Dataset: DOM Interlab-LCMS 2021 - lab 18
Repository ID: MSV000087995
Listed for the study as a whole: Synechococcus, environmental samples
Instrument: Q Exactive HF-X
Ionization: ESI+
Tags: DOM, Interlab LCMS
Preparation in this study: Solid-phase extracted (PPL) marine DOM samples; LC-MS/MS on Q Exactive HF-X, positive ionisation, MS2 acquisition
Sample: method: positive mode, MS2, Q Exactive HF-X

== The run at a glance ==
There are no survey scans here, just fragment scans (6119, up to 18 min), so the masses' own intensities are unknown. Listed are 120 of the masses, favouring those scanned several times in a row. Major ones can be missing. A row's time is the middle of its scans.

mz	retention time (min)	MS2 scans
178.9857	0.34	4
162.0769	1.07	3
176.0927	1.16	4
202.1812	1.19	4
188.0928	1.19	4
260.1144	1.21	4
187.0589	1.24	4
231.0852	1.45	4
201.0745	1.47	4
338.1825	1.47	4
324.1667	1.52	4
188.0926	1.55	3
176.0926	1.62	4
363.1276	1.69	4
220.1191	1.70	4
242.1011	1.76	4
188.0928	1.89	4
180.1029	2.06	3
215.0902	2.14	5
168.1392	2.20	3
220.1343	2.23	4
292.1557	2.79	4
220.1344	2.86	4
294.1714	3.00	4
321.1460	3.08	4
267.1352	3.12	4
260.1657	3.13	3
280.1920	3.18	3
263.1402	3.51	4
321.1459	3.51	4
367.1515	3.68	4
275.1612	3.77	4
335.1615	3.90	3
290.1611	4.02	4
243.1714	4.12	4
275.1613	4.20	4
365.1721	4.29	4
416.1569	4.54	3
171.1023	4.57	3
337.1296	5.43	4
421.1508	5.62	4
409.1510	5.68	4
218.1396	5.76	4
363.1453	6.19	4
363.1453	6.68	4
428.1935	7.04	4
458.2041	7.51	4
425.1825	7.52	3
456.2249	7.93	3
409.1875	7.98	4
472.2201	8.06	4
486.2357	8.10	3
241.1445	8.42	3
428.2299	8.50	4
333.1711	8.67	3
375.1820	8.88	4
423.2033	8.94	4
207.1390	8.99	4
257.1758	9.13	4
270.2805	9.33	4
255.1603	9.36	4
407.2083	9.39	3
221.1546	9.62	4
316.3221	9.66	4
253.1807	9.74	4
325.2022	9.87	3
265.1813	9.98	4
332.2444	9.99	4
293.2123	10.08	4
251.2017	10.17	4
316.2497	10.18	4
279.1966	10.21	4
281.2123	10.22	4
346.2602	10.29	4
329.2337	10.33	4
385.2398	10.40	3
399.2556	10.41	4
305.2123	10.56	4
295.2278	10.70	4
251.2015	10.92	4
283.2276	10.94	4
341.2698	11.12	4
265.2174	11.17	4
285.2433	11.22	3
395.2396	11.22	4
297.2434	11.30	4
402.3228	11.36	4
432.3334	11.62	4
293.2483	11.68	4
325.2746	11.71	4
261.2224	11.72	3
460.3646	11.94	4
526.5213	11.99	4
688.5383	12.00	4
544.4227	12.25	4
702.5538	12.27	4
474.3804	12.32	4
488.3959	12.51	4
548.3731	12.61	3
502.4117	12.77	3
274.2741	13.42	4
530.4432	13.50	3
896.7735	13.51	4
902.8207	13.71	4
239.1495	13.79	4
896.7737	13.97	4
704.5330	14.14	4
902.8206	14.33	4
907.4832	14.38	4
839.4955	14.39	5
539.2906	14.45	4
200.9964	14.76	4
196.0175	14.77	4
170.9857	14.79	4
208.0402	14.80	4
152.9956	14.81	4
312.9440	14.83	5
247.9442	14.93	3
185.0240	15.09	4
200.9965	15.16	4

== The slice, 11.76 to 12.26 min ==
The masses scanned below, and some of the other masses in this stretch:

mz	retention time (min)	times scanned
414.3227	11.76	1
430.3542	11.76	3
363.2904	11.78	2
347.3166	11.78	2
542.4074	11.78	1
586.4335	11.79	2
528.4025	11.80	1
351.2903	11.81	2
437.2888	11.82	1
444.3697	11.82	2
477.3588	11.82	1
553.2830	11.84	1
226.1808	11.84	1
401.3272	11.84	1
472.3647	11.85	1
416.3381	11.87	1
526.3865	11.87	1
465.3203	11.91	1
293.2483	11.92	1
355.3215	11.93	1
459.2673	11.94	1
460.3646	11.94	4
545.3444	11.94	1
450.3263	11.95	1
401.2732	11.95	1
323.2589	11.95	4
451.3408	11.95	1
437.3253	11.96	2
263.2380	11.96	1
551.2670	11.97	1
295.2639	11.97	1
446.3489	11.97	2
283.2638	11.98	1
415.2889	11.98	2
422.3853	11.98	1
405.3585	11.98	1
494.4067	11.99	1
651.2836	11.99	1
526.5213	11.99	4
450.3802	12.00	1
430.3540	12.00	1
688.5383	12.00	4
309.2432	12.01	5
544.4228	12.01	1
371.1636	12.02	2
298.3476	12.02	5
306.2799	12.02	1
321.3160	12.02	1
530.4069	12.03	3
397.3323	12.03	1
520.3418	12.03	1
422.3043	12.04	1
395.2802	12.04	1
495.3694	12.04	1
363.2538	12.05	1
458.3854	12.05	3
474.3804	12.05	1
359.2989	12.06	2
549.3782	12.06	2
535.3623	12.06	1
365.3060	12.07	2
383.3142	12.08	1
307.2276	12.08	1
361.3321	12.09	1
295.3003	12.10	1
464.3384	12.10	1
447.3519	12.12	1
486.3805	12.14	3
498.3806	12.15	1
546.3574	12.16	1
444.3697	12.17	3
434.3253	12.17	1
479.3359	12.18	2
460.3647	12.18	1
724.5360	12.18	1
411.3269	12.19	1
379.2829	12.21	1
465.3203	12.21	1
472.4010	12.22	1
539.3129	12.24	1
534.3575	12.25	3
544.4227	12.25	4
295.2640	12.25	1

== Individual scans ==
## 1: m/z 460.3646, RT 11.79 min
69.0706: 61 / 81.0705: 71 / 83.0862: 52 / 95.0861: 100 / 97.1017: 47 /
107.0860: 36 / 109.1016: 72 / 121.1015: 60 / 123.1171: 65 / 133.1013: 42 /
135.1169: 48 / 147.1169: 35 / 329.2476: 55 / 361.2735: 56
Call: C25H50NO6+; most likely C25H46O6 as [M+NH4]+. No structure assigned. Estimated probability 0.99.
Peaks:
m/z 69.0706 C5H9+
m/z 81.0705 C6H9+
m/z 83.0862 C6H11+
m/z 95.0861 C7H11+
m/z 97.1017 C7H13+
m/z 107.0860 C8H11+
m/z 109.1016 C8H13+
m/z 121.1015 C9H13+
m/z 123.1171 C9H15+
m/z 133.1013 C10H13+
m/z 135.1169 C10H15+
m/z 147.1169 C11H15+
m/z 329.2476 C22H33O2+
m/z 361.2735 C23H37O3+

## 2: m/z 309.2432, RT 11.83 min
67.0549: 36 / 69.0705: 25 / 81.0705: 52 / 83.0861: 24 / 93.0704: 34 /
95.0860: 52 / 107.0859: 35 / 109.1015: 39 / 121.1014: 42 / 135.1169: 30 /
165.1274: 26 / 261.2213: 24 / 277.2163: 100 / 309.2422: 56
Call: The ion is C19H33O3+. Estimated probability 1.00. Class: Fatty Acyls.
Peaks:
m/z 67.0549 C5H7+
m/z 69.0705 C5H9+
m/z 81.0705 C6H9+
m/z 83.0861 C6H11+
m/z 93.0704 C7H9+
m/z 95.0860 C7H11+
m/z 107.0859 C8H11+
m/z 109.1015 C8H13+
m/z 121.1014 C9H13+ loss of C10H20O3
m/z 135.1169 C10H15+ loss of C9H18O3
m/z 165.1274 C11H17O+ loss of C8H16O2
m/z 261.2213 C18H29O+ loss of CH4O2
m/z 277.2163 C18H29O2+ loss of CH4O
m/z 309.2422 precursor

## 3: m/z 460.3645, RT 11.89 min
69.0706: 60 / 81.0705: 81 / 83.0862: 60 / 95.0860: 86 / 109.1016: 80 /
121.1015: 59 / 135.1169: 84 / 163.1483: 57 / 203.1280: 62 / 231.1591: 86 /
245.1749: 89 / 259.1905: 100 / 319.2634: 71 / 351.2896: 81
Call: The ion is C25H50NO6+. Estimated probability 0.97.
Peaks:
m/z 69.0706 C5H9+
m/z 81.0705 C6H9+
m/z 83.0862 C6H11+
m/z 95.0860 C7H11+
m/z 109.1016 C8H13+
m/z 121.1015 C9H13+
m/z 135.1169 C10H15+
m/z 163.1483 C12H19+
m/z 203.1280 C10H19O4+
m/z 231.1591 C12H23O4+
m/z 245.1749 C13H25O4+
m/z 259.1905 C14H27O4+
m/z 351.2896 C22H39O3+

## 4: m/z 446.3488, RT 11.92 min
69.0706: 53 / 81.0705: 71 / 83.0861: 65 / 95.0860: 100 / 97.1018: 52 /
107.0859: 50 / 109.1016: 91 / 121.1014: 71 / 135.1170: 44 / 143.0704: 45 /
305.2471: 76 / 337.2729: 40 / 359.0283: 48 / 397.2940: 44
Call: C24H48NO6+; most likely C24H44O6 as [M+NH4]+. No structure assigned. Estimated probability 0.96.
Peaks:
m/z 69.0706 C5H9+
m/z 81.0705 C6H9+
m/z 83.0861 C6H11+
m/z 95.0860 C7H11+
m/z 97.1018 C7H13+
m/z 107.0859 C8H11+
m/z 109.1016 C8H13+
m/z 121.1014 C9H13+
m/z 135.1170 C10H15+
m/z 143.0704 C7H11O3+
m/z 337.2729 C21H37O3+
m/z 397.2940 C23H41O5+

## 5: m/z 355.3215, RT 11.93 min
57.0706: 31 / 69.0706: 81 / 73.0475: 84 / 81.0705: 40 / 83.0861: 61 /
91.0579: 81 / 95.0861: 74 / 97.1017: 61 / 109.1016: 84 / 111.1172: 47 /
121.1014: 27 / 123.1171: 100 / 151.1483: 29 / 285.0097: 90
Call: C22H43O3+; most likely C22H42O3 as [M+H]+. No structure assigned. Estimated probability 0.96.
Peaks:
m/z 57.0706 C4H9+
m/z 69.0706 C5H9+
m/z 81.0705 C6H9+
m/z 83.0861 C6H11+
m/z 95.0861 C7H11+
m/z 97.1017 C7H13+
m/z 109.1016 C8H13+
m/z 111.1172 C8H15+
m/z 121.1014 C9H13+
m/z 123.1171 C9H15+
m/z 151.1483 C11H19+

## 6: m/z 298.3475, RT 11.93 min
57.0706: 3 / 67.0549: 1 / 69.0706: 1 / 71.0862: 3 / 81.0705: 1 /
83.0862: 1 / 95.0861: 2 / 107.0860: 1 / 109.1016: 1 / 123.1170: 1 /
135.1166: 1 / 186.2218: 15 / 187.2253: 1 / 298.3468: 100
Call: The ion is C20H44N+. Estimated probability 1.00. Class: Organonitrogen compounds.
Peaks:
m/z 57.0706 C4H9+
m/z 69.0706 C5H9+
m/z 71.0862 C5H11+
m/z 83.0862 C6H11+
m/z 186.2218 C12H28N+ loss of C8H16
m/z 298.3468 precursor

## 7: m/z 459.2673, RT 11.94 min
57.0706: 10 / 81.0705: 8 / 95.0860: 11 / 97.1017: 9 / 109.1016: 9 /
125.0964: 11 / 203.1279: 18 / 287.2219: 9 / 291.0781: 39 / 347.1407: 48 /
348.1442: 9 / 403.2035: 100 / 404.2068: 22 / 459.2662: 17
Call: Tentative formulas, best first: C27H40O4P+ 0.66. If right, neutral C27H39O4P, [M+H]+. If C27H40O4P+: peaks explained: 403.2035 C23H32O4P+, 347.1407 C19H24O4P+, 291.0781 C15H16O4P+, 125.0964 C8H13O+, 109.1016 C8H13+, 97.1017 C7H13+, 95.0860 C7H11+, 81.0705 C6H9+, 57.0706 C4H9+. Mass differences fit C4H8 to 403.2035.

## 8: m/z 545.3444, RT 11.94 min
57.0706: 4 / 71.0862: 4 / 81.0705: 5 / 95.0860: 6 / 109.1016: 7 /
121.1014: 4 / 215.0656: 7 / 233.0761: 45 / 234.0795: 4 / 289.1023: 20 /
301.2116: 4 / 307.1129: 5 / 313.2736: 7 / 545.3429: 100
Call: Low-mass fragments fit 121.1014 C9H13+, 109.1016 C8H13+, 95.0860 C7H11+, 81.0705 C6H9+, 71.0862 C5H11+, 57.0706 C4H9+.

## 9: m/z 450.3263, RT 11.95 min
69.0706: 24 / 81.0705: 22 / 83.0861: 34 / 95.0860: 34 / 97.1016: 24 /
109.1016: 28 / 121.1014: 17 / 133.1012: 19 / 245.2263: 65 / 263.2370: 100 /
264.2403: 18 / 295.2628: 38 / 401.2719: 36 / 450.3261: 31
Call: Tentative composition C23H48NO5S+. Estimated probability 0.73.
Peaks:
m/z 69.0706 C5H9+
m/z 81.0705 C6H9+
m/z 83.0861 C6H11+
m/z 95.0860 C7H11+
m/z 97.1016 C7H13+
m/z 109.1016 C8H13+
m/z 121.1014 C9H13+
m/z 133.1012 C10H13+
m/z 245.2263 C18H29+
m/z 295.2628 C19H35O2+
m/z 401.2719 C22H41O4S+
m/z 450.3261 precursor

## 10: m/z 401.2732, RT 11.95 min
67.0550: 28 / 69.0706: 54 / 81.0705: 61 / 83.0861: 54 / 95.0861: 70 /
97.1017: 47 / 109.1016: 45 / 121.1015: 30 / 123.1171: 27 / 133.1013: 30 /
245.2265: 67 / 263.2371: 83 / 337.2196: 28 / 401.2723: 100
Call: Tentative formulas, best first: C22H41O4S+ 0.39. Low-mass fragments fit 133.1013 C10H13+, 123.1171 C9H15+, 121.1015 C9H13+, 109.1016 C8H13+, 97.1017 C7H13+, 95.0861 C7H11+, 83.0861 C6H11+, 81.0705 C6H9+, 69.0706 C5H9+, 67.0550 C5H7+.

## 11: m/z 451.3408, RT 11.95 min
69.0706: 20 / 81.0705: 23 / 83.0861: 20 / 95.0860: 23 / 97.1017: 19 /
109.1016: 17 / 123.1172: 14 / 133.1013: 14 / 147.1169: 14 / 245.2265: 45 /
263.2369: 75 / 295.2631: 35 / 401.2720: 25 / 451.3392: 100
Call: Tentative formulas, best first: C27H47O5+ 0.30. Low-mass fragments fit 147.1169 C11H15+, 133.1013 C10H13+, 123.1172 C9H15+, 109.1016 C8H13+, 97.1017 C7H13+, 95.0860 C7H11+, 83.0861 C6H11+, 81.0705 C6H9+, 69.0706 C5H9+.

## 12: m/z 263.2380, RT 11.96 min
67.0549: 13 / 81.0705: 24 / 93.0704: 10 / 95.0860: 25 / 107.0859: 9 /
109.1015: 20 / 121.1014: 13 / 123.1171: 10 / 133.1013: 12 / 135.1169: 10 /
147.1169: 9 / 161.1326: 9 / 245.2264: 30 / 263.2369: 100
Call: The ion is C18H31O+. Estimated probability 1.00. Class: Fatty Acyls.
Peaks:
m/z 67.0549 C5H7+ loss of C13H24O
m/z 81.0705 C6H9+ loss of C12H22O
m/z 93.0704 C7H9+ loss of C11H22O
m/z 95.0860 C7H11+ loss of C11H20O
m/z 107.0859 C8H11+ loss of C10H20O
m/z 109.1015 C8H13+ loss of C10H18O
m/z 121.1014 C9H13+ loss of C9H18O
m/z 123.1171 C9H15+ loss of C9H16O
m/z 133.1013 C10H13+ loss of C8H18O
m/z 135.1169 C10H15+ loss of C8H16O
m/z 147.1169 C11H15+ loss of C7H16O
m/z 161.1326 C12H17+ loss of C6H14O
m/z 245.2264 C18H29+ loss of H2O
m/z 263.2369 precursor

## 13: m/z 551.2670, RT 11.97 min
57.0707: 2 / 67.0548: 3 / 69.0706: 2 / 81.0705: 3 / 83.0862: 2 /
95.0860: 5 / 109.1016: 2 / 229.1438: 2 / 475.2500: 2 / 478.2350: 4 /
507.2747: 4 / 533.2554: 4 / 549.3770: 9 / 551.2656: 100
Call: Tentative composition C32H39O8+. Estimated probability 0.56.
Peaks:
m/z 57.0707 C4H9+
m/z 67.0548 C5H7+
m/z 69.0706 C5H9+
m/z 81.0705 C6H9+
m/z 83.0862 C6H11+
m/z 95.0860 C7H11+
m/z 109.1016 C8H13+
m/z 229.1438 C12H21O4+
m/z 475.2500 C30H35O5+ loss of C2H4O3
m/z 478.2350 C29H34O6+•
m/z 507.2747 C31H39O6+ loss of CO2
m/z 533.2554 C32H37O7+ loss of H2O
m/z 551.2656 precursor

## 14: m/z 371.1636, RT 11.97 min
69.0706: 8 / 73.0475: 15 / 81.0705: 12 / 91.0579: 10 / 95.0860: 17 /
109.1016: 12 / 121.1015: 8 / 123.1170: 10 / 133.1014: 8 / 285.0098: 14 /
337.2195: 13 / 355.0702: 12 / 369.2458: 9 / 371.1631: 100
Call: Tentative composition C20H28KO4+. This scan alone may not settle the call. Estimated probability 0.82.
Peaks:
m/z 69.0706 C5H9+
m/z 81.0705 C6H9+
m/z 95.0860 C7H11+
m/z 109.1016 C8H13+
m/z 121.1015 C9H13+
m/z 123.1170 C9H15+
m/z 133.1014 C10H13+
m/z 371.1631 precursor

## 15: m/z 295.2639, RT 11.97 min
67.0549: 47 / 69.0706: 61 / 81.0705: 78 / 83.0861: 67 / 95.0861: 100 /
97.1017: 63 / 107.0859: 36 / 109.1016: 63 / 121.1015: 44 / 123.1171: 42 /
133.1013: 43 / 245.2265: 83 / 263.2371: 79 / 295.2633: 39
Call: The ion is C19H35O2+. Estimated probability 1.00. Class: Fatty Acyls.
Peaks:
m/z 67.0549 C5H7+
m/z 69.0706 C5H9+
m/z 81.0705 C6H9+
m/z 83.0861 C6H11+
m/z 95.0861 C7H11+
m/z 97.1017 C7H13+ loss of C12H22O2
m/z 107.0859 C8H11+ loss of C11H24O2
m/z 109.1016 C8H13+ loss of C11H22O2
m/z 121.1015 C9H13+ loss of C10H22O2
m/z 123.1171 C9H15+ loss of C10H20O2
m/z 133.1013 C10H13+
m/z 245.2265 C18H29+
m/z 263.2371 C18H31O+ loss of CH4O
m/z 295.2633 precursor

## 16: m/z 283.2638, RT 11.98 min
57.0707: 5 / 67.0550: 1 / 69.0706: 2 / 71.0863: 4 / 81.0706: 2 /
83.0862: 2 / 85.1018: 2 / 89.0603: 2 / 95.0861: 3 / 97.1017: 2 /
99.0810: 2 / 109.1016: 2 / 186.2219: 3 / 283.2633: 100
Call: The ion is C18H35O2+. Possibly formed in the source. Estimated probability 1.00.
Peaks:
m/z 57.0707 C4H9+
m/z 67.0550 C5H7+
m/z 69.0706 C5H9+
m/z 71.0863 C5H11+
m/z 81.0706 C6H9+
m/z 83.0862 C6H11+
m/z 85.1018 C6H13+ loss of C12H22O2
m/z 95.0861 C7H11+ loss of C11H24O2
m/z 97.1017 C7H13+ loss of C11H22O2
m/z 99.0810 C6H11O+ loss of C12H24O
m/z 109.1016 C8H13+ loss of C10H22O2
m/z 283.2633 precursor

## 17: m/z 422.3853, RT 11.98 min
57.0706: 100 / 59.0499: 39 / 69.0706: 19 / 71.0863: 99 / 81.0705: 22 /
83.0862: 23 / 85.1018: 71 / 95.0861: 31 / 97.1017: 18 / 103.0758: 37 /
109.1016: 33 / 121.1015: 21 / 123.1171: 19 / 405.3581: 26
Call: C23H52NO5+; most likely C23H48O5 as [M+NH4]+. No structure assigned. Estimated probability 0.87. Class: Organooxygen compounds.
Peaks:
m/z 57.0706 C4H9+
m/z 59.0499 C3H7O+
m/z 69.0706 C5H9+
m/z 71.0863 C5H11+
m/z 81.0705 C6H9+
m/z 83.0862 C6H11+
m/z 85.1018 C6H13+
m/z 95.0861 C7H11+
m/z 97.1017 C7H13+
m/z 103.0758 C5H11O2+
m/z 109.1016 C8H13+
m/z 121.1015 C9H13+
m/z 123.1171 C9H15+
m/z 405.3581 C23H49O5+ loss of NH3

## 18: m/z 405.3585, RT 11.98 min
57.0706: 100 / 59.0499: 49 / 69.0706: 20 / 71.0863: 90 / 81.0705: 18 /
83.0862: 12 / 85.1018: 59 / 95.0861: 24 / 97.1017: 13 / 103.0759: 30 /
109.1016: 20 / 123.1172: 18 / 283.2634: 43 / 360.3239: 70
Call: Elutes with scan 17, and together they fit one molecule, C23H48O5, as [M+NH4]+ there and [M+H]+ here. The ion is then C23H49O5+.
Peaks:
m/z 57.0706 C4H9+
m/z 59.0499 C3H7O+
m/z 69.0706 C5H9+
m/z 71.0863 C5H11+
m/z 81.0705 C6H9+
m/z 83.0862 C6H11+
m/z 85.1018 C6H13+
m/z 95.0861 C7H11+
m/z 97.1017 C7H13+
m/z 103.0759 C5H11O2+
m/z 109.1016 C8H13+
m/z 123.1172 C9H15+

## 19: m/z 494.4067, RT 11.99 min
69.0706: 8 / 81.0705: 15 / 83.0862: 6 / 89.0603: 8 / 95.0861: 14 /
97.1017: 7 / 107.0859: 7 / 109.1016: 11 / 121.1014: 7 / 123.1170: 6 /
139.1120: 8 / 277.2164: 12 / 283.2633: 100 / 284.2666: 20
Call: C26H56NO7+; most likely C26H52O7 as [M+NH4]+. No structure assigned. Some main peaks are unassigned, so the spectrum may be mixed.

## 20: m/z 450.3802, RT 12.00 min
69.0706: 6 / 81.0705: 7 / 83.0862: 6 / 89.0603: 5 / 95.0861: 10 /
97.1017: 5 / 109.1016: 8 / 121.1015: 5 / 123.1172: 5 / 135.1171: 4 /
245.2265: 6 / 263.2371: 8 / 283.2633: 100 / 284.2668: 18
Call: The ion is C24H52NO6+. Some main peaks are unassigned, so the spectrum may be mixed.

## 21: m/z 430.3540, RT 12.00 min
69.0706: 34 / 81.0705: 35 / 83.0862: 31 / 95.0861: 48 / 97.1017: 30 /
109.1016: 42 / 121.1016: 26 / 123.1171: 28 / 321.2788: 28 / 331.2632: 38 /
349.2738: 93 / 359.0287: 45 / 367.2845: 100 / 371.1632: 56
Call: C24H48NO5+; most likely C24H44O5 as [M+NH4]+. No structure assigned. Estimated probability 0.94.
Peaks:
m/z 69.0706 C5H9+
m/z 81.0705 C6H9+
m/z 83.0862 C6H11+
m/z 95.0861 C7H11+
m/z 97.1017 C7H13+
m/z 109.1016 C8H13+
m/z 121.1016 C9H13+
m/z 123.1171 C9H15+
m/z 321.2788 C21H37O2+
m/z 331.2632 C22H35O2+
m/z 349.2738 C22H37O3+
m/z 367.2845 C22H39O4+
Candidates for C24H44O5 [M+NH4]+, with the chance of each:
CCCCCCCCCCCCCCCCC1(OC)C=CC(CC(=O)OC)OO1 (16%)
not listed (84%)

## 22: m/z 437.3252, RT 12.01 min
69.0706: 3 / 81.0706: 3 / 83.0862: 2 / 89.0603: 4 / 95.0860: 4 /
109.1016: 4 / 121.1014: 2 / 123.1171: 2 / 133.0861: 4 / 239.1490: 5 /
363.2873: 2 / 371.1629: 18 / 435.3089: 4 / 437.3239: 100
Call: Low-mass fragments fit 123.1171 C9H15+, 121.1014 C9H13+, 109.1016 C8H13+, 95.0860 C7H11+, 89.0603 C4H9O2+, 83.0862 C6H11+, 81.0706 C6H9+, 69.0706 C5H9+. Often a marker: 89.0603 (polyethylene glycol unit); isomers are possible.

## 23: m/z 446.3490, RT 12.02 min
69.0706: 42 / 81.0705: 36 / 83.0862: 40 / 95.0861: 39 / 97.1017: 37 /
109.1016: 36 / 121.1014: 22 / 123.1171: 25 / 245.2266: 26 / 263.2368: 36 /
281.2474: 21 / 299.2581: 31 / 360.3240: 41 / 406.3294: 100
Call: C24H48NO6+; most likely C24H44O6 as [M+NH4]+. No structure assigned. This scan alone may not settle the call. Estimated probability 0.80.
Peaks:
m/z 69.0706 C5H9+
m/z 81.0705 C6H9+
m/z 83.0862 C6H11+
m/z 95.0861 C7H11+
m/z 97.1017 C7H13+
m/z 109.1016 C8H13+
m/z 121.1014 C9H13+
m/z 123.1171 C9H15+
m/z 245.2266 C18H29+
m/z 281.2474 C18H33O2+ loss of C6H15NO4
m/z 299.2581 C18H35O3+ loss of C6H13NO3

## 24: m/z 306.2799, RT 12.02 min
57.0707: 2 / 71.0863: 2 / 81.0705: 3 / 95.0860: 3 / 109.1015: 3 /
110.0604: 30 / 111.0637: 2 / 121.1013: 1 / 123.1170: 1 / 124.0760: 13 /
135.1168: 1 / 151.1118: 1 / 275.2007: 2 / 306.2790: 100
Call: [M+H]+ of C20H35NO; a weak lead is 4-(tetradecylamino)phenol, CCCCCCCCCCCCCCNc1ccc(O)cc1 or something close to it. Estimated probability 0.59.
Peaks:
m/z 57.0707 C4H9+
m/z 71.0863 C5H11+
m/z 81.0705 C6H9+
m/z 95.0860 C7H11+
m/z 109.1015 C8H13+ loss of C12H23NO
m/z 110.0604 C6H8NO+ loss of C14H28
m/z 121.1013 C9H13+ loss of C11H23NO
m/z 123.1170 C9H15+ loss of C11H21NO
m/z 124.0760 C7H10NO+ loss of C13H26
m/z 135.1168 C10H15+ loss of C10H21NO
m/z 151.1118 C10H15O+ loss of C10H21N
m/z 306.2790 precursor

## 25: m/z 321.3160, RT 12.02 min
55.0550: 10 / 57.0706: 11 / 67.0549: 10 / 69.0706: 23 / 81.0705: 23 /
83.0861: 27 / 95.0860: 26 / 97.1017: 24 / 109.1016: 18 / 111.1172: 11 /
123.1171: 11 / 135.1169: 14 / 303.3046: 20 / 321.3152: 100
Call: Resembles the [M+H-H2O]+ spectrum of FA 16:1 (m/z 237.2213); the precursor differs by +C6H12. That gives C22H41O+. Most simply C6H12 more (longer chain), position undetermined.
Peaks:
m/z 55.0550 C4H7+
m/z 57.0706 C4H9+
m/z 67.0549 C5H7+
m/z 69.0706 C5H9+
m/z 81.0705 C6H9+
m/z 83.0861 C6H11+
m/z 95.0860 C7H11+
m/z 97.1017 C7H13+
m/z 109.1016 C8H13+
m/z 111.1172 C8H15+
m/z 123.1171 C9H15+ loss of C13H26O
m/z 135.1169 C10H15+ loss of C12H26O
m/z 303.3046 C22H39+ loss of H2O
m/z 321.3152 precursor

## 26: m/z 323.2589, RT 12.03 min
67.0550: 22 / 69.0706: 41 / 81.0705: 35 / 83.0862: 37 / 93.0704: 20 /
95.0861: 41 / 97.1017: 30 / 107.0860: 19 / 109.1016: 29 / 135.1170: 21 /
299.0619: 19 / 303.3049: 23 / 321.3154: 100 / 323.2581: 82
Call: The ion is C20H35O3+. Estimated probability 0.99.
Peaks:
m/z 67.0550 C5H7+
m/z 69.0706 C5H9+
m/z 81.0705 C6H9+
m/z 83.0862 C6H11+
m/z 93.0704 C7H9+
m/z 95.0861 C7H11+
m/z 97.1017 C7H13+
m/z 107.0860 C8H11+
m/z 109.1016 C8H13+
m/z 135.1170 C10H15+ loss of C10H20O3
m/z 323.2581 precursor

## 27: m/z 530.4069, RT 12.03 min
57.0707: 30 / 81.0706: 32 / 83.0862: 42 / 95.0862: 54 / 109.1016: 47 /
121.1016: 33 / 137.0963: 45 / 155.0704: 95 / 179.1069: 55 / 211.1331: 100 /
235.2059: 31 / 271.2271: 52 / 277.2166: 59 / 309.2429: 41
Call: C29H56NO7+; most likely C29H52O7 as [M+NH4]+. No structure assigned. Estimated probability 0.99.
Peaks:
m/z 57.0707 C4H9+
m/z 81.0706 C6H9+
m/z 83.0862 C6H11+
m/z 95.0862 C7H11+
m/z 109.1016 C8H13+
m/z 121.1016 C9H13+
m/z 137.0963 C9H13O+
m/z 155.0704 C8H11O3+
m/z 179.1069 C11H15O2+
m/z 211.1331 C12H19O3+
m/z 235.2059 C16H27O+
m/z 271.2271 C16H31O3+
m/z 277.2166 C18H29O2+
m/z 309.2429 C19H33O3+

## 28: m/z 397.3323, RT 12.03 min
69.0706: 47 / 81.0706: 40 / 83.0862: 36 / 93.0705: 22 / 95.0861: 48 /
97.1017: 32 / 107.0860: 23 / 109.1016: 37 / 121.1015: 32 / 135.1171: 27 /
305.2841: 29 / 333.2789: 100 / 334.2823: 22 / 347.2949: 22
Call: C24H45O4+; most likely C24H44O4 as [M+H]+. No structure assigned. Estimated probability 0.88. Class: Fatty Acyls.
Peaks:
m/z 69.0706 C5H9+
m/z 81.0706 C6H9+
m/z 83.0862 C6H11+
m/z 93.0705 C7H9+
m/z 95.0861 C7H11+
m/z 97.1017 C7H13+
m/z 107.0860 C8H11+
m/z 109.1016 C8H13+
m/z 121.1015 C9H13+
m/z 135.1171 C10H15+
m/z 305.2841 C21H37O+ loss of C3H8O3
m/z 333.2789 C22H37O2+
m/z 347.2949 C23H39O2+

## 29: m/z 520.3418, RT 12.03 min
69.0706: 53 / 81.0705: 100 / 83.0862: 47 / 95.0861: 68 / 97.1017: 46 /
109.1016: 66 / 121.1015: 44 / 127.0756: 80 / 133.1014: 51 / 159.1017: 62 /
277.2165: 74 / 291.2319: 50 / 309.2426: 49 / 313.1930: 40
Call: Tentative composition C26H51NO7P+. Estimated probability 0.56.
Peaks:
m/z 69.0706 C5H9+
m/z 81.0705 C6H9+
m/z 83.0862 C6H11+
m/z 95.0861 C7H11+
m/z 97.1017 C7H13+
m/z 109.1016 C8H13+
m/z 121.1015 C9H13+
m/z 127.0756 C7H11O2+
m/z 133.1014 C10H13+
m/z 159.1017 C8H15O3+
m/z 277.2165 C18H29O2+
m/z 291.2319 C19H31O2+
m/z 309.2426 C19H33O3+
m/z 313.1930 C17H30O3P+

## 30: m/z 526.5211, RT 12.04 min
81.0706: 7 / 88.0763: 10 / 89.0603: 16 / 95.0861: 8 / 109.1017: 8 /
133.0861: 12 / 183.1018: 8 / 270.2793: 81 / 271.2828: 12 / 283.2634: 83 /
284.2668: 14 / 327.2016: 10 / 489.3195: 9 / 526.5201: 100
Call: The ion is C33H68NO3+. Estimated probability 0.98.
Peaks:
m/z 81.0706 C6H9+
m/z 95.0861 C7H11+
m/z 109.1017 C8H13+
m/z 270.2793 C17H36NO+
m/z 283.2634 C18H35O2+
m/z 526.5201 precursor

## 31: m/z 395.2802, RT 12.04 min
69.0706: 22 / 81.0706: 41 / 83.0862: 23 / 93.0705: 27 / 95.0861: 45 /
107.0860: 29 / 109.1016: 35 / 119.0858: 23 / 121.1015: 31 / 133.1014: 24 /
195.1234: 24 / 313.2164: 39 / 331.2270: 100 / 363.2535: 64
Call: The ion is C23H39O5+. Estimated probability 1.00.
Peaks:
m/z 69.0706 C5H9+
m/z 81.0706 C6H9+
m/z 83.0862 C6H11+
m/z 93.0705 C7H9+
m/z 95.0861 C7H11+
m/z 107.0860 C8H11+
m/z 109.1016 C8H13+
m/z 119.0858 C9H11+
m/z 121.1015 C9H13+
m/z 133.1014 C10H13+
m/z 195.1234 C8H19O5+
m/z 313.2164 C21H29O2+
m/z 331.2270 C21H31O3+
m/z 363.2535 C22H35O4+ loss of CH4O

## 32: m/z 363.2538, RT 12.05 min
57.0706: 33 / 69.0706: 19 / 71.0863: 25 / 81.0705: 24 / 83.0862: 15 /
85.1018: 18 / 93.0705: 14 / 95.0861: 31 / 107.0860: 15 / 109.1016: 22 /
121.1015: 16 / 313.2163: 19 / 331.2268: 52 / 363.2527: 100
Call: The ion is C22H35O4+. Estimated probability 1.00.
Peaks:
m/z 57.0706 C4H9+
m/z 69.0706 C5H9+
m/z 71.0863 C5H11+
m/z 81.0705 C6H9+
m/z 83.0862 C6H11+
m/z 85.1018 C6H13+
m/z 93.0705 C7H9+
m/z 95.0861 C7H11+
m/z 107.0860 C8H11+
m/z 109.1016 C8H13+
m/z 121.1015 C9H13+
m/z 313.2163 C21H29O2+
m/z 331.2268 C21H31O3+ loss of CH4O
m/z 363.2527 precursor

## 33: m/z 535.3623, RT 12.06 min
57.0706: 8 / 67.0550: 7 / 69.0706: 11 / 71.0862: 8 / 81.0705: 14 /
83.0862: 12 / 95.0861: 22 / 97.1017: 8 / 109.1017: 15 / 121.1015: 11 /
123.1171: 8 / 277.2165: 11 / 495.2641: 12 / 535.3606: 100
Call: Comes out with scan 27, and together they fit one molecule, C29H52O7, as [M+NH4]+ there and [M+Na]+ here. So this ion is probably C29H52NaO7+.
Peaks:
m/z 57.0706 C4H9+
m/z 67.0550 C5H7+
m/z 69.0706 C5H9+
m/z 71.0862 C5H11+
m/z 81.0705 C6H9+
m/z 83.0862 C6H11+
m/z 95.0861 C7H11+
m/z 97.1017 C7H13+
m/z 109.1017 C8H13+
m/z 121.1015 C9H13+
m/z 123.1171 C9H15+
m/z 277.2165 C18H29O2+
m/z 535.3606 precursor

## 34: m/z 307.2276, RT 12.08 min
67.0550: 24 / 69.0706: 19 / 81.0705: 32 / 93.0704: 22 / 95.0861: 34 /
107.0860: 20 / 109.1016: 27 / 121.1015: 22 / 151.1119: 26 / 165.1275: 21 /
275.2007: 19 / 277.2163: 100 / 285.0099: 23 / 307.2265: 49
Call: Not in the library, but it fragments like FA 18:3;O offset by +12.0000 = +C. That gives C19H30O3 ([M+H]+). The link is tentative.
Peaks:
m/z 67.0550 C5H7+
m/z 69.0706 C5H9+
m/z 81.0705 C6H9+
m/z 93.0704 C7H9+
m/z 95.0861 C7H11+
m/z 107.0860 C8H11+
m/z 109.1016 C8H13+ loss of C11H18O3
m/z 121.1015 C9H13+ loss of C10H18O3
m/z 151.1119 C10H15O+ loss of C9H16O2
m/z 165.1275 C11H17O+ loss of C8H14O2
m/z 277.2163 C18H29O2+ loss of CH2O
m/z 307.2265 precursor

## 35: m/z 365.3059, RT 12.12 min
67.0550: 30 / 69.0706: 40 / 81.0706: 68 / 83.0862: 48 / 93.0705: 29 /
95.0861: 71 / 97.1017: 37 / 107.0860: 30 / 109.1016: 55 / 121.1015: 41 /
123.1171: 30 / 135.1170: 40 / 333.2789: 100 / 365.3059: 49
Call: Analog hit: FA 18:1;O methyl ester | [M+H-H2O]+ | delta +70.0419 | +C4H6O. That gives C23H41O3+. The scaffold is a hypothesis.
Peaks:
m/z 67.0550 C5H7+
m/z 69.0706 C5H9+
m/z 81.0706 C6H9+
m/z 83.0862 C6H11+
m/z 93.0705 C7H9+
m/z 95.0861 C7H11+
m/z 97.1017 C7H13+
m/z 107.0860 C8H11+
m/z 109.1016 C8H13+
m/z 121.1015 C9H13+
m/z 123.1171 C9H15+
m/z 135.1170 C10H15+
m/z 333.2789 C22H37O2+ loss of CH4O
m/z 365.3059 precursor

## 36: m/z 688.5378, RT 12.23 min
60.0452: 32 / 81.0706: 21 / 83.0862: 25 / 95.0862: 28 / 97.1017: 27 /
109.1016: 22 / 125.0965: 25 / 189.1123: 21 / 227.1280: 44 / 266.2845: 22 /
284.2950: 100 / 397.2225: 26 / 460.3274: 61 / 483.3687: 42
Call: Tentative composition C38H74NO9+. Estimated probability 0.57.
Peaks:
m/z 60.0452 C2H6NO+
m/z 81.0706 C6H9+
m/z 83.0862 C6H11+
m/z 95.0862 C7H11+
m/z 97.1017 C7H13+
m/z 109.1016 C8H13+
m/z 125.0965 C8H13O+
m/z 189.1123 C9H17O4+
m/z 227.1280 C12H19O4+
m/z 266.2845 C18H36N+
m/z 284.2950 C18H38NO+
m/z 460.3274 C24H46NO7+
m/z 483.3687 C28H51O6+
Candidates for C38H73NO9 [M+H]+, with the chance of each:
alpha-glucuronyl ceramide, CCCCCCCCCCCCCCCC(O)C(COC1OC(C(=O)O)C(O)C(O)C1O)NC(=O)CCCCCCCCCCCCC (45%)
not listed (55%)

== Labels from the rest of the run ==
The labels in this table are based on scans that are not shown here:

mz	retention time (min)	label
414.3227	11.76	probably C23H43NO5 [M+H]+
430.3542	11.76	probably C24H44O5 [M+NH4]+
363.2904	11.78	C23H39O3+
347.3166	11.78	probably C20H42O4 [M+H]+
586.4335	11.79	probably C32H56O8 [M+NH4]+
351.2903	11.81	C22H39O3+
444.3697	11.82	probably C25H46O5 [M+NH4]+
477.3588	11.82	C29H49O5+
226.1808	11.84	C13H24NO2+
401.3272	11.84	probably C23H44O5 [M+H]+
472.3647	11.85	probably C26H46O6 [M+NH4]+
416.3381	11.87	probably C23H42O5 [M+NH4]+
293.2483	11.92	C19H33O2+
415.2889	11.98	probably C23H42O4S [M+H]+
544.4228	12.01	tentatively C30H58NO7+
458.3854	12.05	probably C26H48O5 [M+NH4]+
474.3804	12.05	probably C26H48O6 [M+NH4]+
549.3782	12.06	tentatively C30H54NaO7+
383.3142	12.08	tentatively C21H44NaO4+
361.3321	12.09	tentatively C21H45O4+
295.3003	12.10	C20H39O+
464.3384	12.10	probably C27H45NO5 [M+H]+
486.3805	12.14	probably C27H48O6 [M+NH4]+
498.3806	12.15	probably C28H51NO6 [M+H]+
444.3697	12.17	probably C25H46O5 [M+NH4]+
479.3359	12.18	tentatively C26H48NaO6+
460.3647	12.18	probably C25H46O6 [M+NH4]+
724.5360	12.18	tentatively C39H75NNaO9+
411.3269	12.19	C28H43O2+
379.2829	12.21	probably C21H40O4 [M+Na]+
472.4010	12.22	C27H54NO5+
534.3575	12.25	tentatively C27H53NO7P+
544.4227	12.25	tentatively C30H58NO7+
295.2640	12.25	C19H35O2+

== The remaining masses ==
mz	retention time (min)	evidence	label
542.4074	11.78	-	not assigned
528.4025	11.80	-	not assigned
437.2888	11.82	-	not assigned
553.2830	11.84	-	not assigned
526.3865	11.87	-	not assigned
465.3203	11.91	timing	probably [M+Na]+ of the molecule that gives 460.3646 (C25H46O6)
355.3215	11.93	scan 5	probably C22H42O3 [M+H]+
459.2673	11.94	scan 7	not assigned
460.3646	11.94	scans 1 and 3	probably C25H46O6 [M+NH4]+
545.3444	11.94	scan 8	not assigned
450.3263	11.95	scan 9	tentatively C23H48NO5S+
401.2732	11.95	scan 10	not assigned
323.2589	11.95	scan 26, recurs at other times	C20H35O3+ (perhaps background, or a peak's tail)
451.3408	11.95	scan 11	not assigned
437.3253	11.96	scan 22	not assigned
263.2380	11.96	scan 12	C18H31O+
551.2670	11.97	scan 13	tentatively C32H39O8+
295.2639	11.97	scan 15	C19H35O2+
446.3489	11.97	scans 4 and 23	probably C24H44O6 [M+NH4]+
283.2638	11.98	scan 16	C18H35O2+
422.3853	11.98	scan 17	probably C23H48O5 [M+NH4]+
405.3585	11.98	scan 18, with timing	probably [M+H]+ of the molecule that gives 422.3853 (C23H48O5)
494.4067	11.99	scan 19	probably C26H52O7 [M+NH4]+ (the spectrum may be mixed)
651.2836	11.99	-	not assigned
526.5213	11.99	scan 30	C33H68NO3+
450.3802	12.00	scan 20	probably C24H52NO6+ (the spectrum may be mixed)
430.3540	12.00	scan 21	probably C24H44O5 [M+NH4]+
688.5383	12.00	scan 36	tentatively C38H74NO9+
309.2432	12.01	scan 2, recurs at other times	C19H33O3+ (perhaps background, or a peak's tail)
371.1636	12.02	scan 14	tentatively C20H28KO4+
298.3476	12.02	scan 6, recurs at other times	C20H44N+ (perhaps background, or a peak's tail)
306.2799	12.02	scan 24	tentatively 4-(tetradecylamino)phenol or an isomer, C20H35NO [M+H]+
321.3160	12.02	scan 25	C22H41O+
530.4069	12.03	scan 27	probably C29H52O7 [M+NH4]+
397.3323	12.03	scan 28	probably C24H44O4 [M+H]+
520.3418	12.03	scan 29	tentatively C26H51NO7P+
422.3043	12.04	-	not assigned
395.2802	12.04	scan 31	C23H39O5+
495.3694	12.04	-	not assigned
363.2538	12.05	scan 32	C22H35O4+
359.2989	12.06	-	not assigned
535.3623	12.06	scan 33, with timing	probably [M+Na]+ of the molecule that gives 530.4069 (C29H52O7)
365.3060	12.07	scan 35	C23H41O3+
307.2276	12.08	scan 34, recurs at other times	probably C19H30O3 [M+H]+ (perhaps background, or a peak's tail)
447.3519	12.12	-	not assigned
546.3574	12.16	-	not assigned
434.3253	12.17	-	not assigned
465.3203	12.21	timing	probably [M+Na]+ of the molecule that gives 460.3647 (C25H46O6)
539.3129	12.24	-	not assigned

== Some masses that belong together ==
- At 11.94 min, 2 masses probably come from one molecule, C25H46O6: 460.3646 [M+NH4]+ and 465.3203 [M+Na]+.
- At 11.98 min, 2 masses probably come from one molecule, C23H48O5: 422.3853 [M+NH4]+ and 405.3585 [M+H]+.
- At 12.03 min, 2 masses probably come from one molecule, C29H52O7: 530.4069 [M+NH4]+ and 535.3623 [M+Na]+.
- At 12.18 min, 2 masses probably come from one molecule, C25H46O6: 460.3647 [M+NH4]+ and 465.3203 [M+Na]+.